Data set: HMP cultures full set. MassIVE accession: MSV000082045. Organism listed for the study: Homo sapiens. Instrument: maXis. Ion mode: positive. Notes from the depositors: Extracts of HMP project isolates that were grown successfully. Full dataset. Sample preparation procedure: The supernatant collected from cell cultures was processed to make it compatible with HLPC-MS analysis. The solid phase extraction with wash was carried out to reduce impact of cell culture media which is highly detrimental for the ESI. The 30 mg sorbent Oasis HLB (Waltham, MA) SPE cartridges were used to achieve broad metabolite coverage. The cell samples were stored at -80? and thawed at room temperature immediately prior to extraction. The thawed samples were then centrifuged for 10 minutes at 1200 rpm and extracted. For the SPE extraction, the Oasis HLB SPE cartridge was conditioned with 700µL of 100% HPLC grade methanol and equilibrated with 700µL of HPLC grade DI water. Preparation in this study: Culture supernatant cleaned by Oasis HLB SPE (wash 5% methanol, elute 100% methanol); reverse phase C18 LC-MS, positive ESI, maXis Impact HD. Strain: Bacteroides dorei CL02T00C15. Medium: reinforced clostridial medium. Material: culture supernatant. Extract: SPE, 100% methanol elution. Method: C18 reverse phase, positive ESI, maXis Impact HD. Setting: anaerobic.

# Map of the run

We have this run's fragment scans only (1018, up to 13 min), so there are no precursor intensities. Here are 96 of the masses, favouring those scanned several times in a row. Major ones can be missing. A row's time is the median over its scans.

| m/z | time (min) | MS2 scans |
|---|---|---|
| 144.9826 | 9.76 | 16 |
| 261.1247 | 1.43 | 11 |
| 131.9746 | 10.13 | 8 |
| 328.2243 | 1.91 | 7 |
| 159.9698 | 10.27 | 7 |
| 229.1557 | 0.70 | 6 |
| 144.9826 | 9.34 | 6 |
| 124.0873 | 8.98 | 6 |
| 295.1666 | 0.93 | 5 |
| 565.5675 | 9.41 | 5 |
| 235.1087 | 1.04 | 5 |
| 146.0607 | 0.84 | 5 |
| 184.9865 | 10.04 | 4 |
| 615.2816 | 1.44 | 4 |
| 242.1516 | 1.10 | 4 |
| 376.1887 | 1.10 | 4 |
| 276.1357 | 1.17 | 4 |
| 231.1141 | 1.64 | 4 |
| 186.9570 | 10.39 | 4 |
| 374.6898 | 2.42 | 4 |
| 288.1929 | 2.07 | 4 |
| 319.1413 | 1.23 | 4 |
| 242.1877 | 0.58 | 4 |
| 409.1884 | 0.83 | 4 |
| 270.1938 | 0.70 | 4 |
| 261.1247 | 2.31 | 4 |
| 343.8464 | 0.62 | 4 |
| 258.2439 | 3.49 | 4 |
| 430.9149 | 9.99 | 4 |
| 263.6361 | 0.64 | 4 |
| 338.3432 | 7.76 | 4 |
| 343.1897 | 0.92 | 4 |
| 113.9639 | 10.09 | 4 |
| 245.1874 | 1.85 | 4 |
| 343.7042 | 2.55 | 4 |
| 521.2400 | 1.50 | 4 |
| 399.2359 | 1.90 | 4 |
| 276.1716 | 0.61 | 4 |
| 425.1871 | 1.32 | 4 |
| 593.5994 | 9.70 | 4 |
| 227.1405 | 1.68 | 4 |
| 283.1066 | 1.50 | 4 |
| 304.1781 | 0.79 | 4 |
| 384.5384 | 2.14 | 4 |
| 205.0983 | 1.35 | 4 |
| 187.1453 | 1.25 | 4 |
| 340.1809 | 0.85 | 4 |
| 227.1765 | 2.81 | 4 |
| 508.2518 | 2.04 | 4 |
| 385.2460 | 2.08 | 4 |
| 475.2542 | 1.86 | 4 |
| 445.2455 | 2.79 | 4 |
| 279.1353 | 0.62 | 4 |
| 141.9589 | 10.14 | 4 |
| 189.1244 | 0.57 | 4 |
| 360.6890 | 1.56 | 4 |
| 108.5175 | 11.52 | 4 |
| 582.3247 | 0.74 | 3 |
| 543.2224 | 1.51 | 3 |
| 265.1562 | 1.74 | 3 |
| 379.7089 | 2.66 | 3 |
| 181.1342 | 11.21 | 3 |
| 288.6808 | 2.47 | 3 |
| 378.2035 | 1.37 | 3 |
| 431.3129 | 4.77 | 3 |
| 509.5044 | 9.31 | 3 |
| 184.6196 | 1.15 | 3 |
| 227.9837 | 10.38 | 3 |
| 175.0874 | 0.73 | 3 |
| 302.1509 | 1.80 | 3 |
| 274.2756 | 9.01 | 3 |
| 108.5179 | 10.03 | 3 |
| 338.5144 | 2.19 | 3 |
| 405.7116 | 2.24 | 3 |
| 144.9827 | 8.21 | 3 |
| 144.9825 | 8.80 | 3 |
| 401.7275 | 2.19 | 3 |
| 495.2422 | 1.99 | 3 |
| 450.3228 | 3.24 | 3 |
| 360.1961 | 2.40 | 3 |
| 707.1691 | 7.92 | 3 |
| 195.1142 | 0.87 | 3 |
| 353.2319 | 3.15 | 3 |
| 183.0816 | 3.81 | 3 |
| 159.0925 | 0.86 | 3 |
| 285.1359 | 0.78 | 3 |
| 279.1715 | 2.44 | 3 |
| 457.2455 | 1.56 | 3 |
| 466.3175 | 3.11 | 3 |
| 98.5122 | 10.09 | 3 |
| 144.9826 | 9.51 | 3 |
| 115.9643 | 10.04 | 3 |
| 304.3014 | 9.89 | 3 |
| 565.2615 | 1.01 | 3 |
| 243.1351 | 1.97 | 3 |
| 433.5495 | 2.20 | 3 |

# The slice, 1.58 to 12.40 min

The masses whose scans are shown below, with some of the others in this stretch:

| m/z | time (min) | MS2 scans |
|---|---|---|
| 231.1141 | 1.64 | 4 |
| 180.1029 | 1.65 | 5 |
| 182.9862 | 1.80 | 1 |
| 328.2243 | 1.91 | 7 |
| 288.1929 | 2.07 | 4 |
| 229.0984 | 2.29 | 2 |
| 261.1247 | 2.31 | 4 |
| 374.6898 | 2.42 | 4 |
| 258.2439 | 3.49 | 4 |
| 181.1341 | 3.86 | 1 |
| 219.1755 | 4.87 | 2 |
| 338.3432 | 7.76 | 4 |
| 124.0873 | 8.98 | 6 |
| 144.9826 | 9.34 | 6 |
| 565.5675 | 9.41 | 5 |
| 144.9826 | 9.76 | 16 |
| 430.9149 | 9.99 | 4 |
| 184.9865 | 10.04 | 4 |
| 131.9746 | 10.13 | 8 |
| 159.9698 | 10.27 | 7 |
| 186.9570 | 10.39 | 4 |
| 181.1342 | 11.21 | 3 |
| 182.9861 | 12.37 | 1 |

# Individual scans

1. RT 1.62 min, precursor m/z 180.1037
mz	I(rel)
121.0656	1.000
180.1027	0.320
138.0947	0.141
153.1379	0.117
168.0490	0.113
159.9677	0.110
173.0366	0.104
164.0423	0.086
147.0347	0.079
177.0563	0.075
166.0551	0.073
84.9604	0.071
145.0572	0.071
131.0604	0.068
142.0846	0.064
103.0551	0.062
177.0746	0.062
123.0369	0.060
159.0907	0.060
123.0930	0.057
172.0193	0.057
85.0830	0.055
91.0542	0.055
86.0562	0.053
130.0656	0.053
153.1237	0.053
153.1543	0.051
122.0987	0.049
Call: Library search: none. No confident formula. By mass alone: 123.0930 C7H11N2+, 121.0656 C8H9O+, 103.0551 C8H7+, 91.0542 C7H7+.

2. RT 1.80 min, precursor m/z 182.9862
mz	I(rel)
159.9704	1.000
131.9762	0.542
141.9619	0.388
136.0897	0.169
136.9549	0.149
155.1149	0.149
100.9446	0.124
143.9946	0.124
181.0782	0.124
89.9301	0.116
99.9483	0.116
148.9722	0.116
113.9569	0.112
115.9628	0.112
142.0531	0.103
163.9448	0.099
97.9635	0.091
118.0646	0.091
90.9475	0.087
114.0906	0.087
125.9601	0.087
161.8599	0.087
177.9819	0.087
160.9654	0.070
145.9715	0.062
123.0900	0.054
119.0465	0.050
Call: Reads as inorganic or metal-containing ion. A better scan would help confirm this.

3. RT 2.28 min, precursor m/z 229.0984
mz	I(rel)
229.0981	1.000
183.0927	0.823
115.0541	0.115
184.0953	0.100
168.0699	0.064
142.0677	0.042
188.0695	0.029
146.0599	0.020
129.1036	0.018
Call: [M+H]+ of C13H12N2O2, probably CC1=NC(C(=O)O)Cc2c1[nH]c1ccccc21.
Fragment ions:
- 115.0541: C9H7+ (loss of C4H6N2O2)
- 183.0927: C12H11N2+ (loss of CH2O2)
- 229.0981: C13H13N2O2+ precursor
Structure candidates for C13H12N2O2 [M+H]+, most likely first:
- CC1=NC(C(=O)O)Cc2c1[nH]c1ccccc21: 0.72
- none of these: 0.28

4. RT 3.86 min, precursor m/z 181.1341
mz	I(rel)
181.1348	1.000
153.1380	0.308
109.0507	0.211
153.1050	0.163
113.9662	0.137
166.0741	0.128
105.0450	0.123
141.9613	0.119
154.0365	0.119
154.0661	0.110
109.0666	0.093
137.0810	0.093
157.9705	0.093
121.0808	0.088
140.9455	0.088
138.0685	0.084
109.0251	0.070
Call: Ion formula C10H17N2O+; adduct and structure open. A better scan would help confirm this.

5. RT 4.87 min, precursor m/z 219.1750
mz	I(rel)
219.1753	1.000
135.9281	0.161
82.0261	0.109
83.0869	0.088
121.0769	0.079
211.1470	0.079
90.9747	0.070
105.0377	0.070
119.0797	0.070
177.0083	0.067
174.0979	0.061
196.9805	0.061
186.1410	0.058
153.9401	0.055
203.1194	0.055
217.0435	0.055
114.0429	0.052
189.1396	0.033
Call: Best ion formula, uncertain: C15H23O+. A better scan would help confirm this.

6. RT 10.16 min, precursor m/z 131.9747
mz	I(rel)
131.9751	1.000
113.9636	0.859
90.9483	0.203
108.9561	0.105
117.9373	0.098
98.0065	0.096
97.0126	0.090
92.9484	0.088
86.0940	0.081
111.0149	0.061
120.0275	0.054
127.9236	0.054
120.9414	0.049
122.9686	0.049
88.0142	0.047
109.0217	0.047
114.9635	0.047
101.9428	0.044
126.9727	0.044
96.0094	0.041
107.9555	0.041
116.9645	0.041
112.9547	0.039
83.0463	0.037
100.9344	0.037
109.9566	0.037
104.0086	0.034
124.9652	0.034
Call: Reads as inorganic or metal-containing ion. A better scan would help confirm this.

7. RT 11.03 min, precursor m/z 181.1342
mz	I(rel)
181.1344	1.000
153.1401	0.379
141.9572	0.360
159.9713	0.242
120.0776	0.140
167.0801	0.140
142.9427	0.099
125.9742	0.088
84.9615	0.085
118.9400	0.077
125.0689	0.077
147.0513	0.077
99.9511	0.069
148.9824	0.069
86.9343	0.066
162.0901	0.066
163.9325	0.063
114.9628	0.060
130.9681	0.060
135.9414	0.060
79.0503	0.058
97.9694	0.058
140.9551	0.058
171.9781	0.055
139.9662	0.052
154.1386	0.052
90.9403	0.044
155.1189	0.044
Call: Best ion formula, uncertain: C10H17N2O+. A better scan would help confirm this.

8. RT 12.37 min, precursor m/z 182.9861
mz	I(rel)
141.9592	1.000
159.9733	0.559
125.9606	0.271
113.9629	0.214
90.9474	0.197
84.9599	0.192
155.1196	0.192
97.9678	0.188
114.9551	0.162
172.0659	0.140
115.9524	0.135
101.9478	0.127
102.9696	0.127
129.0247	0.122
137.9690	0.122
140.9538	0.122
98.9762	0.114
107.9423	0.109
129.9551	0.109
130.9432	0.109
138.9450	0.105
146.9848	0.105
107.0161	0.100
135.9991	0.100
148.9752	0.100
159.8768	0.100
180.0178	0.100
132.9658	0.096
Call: Reads as inorganic or metal-containing ion. A better scan would help confirm this.

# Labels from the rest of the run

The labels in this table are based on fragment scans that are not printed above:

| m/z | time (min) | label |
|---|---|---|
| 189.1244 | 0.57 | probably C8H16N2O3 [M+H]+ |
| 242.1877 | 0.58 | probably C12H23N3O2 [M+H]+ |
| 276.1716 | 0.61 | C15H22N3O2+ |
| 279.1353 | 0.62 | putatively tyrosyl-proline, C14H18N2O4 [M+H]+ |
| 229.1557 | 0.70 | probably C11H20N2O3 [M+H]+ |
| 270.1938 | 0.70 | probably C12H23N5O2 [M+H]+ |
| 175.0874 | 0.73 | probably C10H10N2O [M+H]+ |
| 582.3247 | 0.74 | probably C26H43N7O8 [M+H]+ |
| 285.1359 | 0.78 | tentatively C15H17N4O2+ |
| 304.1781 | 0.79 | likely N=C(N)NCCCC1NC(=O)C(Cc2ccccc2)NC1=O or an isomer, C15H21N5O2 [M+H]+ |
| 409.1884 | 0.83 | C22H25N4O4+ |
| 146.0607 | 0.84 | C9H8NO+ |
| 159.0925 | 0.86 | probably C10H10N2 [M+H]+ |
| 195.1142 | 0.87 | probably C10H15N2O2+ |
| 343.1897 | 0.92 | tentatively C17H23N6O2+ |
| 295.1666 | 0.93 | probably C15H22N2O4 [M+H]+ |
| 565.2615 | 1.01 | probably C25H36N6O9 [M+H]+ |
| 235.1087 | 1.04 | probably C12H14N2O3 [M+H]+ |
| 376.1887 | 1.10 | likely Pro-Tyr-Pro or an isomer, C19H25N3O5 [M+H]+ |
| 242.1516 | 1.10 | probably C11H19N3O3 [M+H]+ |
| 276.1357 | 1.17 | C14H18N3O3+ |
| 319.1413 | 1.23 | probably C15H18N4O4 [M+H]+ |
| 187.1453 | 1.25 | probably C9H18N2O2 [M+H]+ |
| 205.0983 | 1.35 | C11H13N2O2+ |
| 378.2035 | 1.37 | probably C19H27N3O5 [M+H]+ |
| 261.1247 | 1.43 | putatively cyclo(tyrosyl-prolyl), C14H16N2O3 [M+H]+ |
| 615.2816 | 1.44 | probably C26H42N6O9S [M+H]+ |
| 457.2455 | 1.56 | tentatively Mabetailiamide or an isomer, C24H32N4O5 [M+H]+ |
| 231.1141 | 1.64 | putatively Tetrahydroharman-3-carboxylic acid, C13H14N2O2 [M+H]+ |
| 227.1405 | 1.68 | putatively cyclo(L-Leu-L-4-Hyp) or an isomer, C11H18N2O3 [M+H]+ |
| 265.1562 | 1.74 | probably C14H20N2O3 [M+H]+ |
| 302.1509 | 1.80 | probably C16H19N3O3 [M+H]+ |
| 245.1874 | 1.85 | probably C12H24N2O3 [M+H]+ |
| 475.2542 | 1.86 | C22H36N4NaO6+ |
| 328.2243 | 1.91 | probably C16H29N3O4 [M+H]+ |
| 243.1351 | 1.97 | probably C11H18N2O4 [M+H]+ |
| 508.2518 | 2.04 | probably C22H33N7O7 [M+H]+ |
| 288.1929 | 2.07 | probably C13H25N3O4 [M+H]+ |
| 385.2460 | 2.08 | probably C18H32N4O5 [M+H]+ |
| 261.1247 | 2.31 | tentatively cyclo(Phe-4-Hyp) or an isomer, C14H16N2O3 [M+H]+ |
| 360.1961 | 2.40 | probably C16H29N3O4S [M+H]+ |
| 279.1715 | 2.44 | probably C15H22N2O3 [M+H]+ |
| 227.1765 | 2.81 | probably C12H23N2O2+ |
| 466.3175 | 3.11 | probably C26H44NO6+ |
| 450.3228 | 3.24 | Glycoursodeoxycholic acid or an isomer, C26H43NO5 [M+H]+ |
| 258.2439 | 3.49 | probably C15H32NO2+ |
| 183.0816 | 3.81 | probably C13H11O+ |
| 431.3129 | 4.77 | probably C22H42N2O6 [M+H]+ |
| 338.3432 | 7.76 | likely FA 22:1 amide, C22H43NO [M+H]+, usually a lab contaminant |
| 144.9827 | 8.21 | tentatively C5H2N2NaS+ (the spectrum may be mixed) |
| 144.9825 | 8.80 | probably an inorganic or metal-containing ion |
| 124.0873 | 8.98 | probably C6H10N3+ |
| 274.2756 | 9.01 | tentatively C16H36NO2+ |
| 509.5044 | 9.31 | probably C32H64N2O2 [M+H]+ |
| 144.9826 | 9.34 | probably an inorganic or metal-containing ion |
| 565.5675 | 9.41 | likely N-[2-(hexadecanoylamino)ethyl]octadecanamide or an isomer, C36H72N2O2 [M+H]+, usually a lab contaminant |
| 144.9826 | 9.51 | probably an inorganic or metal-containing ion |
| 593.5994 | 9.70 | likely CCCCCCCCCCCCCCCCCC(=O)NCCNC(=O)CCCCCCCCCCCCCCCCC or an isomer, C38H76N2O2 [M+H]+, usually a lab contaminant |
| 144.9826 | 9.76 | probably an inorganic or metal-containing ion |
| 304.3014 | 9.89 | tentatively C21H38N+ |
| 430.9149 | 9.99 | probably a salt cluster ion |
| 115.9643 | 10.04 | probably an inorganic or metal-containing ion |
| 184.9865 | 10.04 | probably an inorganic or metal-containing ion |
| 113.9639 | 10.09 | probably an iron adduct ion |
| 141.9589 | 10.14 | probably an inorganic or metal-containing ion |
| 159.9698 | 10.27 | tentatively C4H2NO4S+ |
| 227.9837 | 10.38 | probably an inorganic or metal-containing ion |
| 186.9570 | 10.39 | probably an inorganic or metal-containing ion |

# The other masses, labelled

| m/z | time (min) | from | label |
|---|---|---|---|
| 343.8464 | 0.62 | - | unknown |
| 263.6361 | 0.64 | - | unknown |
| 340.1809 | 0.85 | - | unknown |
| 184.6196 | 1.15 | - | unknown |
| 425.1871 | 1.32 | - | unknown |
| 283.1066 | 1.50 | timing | probably [M+Na]+ of the molecule that gives 261.1247 (putatively cyclo(tyrosyl-prolyl)) |
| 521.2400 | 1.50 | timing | probably [2M+H]+ of the molecule that gives 261.1247 (putatively cyclo(tyrosyl-prolyl)) |
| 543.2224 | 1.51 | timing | probably [2M+Na]+ of the molecule that gives 261.1247 (putatively cyclo(tyrosyl-prolyl)) |
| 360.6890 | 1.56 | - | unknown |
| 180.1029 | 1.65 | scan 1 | unknown |
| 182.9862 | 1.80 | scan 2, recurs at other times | probably an inorganic or metal-containing ion (perhaps background, or a peak's tail) |
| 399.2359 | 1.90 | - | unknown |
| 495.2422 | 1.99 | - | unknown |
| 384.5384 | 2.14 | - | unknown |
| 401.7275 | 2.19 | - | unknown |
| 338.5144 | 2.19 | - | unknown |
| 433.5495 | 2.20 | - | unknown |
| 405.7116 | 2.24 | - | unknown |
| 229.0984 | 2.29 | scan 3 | likely CC1=NC(C(=O)O)Cc2c1[nH]c1ccccc21, C13H12N2O2 [M+H]+ |
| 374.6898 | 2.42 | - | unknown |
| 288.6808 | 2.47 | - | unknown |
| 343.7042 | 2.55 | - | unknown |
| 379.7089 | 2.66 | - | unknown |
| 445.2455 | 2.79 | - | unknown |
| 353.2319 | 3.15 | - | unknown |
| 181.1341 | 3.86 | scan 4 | probably C10H17N2O+ |
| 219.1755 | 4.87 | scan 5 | tentatively C15H23O+ |
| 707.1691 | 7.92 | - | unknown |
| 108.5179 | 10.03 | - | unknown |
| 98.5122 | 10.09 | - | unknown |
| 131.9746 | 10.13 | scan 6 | probably an inorganic or metal-containing ion |
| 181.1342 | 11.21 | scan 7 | tentatively C10H17N2O+ |
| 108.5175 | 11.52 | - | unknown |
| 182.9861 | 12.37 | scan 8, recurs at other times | probably an inorganic or metal-containing ion (perhaps background, or a peak's tail) |

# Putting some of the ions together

- At 1.43 min, 4 masses probably come from one molecule, putatively cyclo(tyrosyl-prolyl) (C14H16N2O3): 261.1247 [M+H]+, 283.1066 [M+Na]+, 521.2400 [2M+H]+ and 543.2224 [2M+Na]+.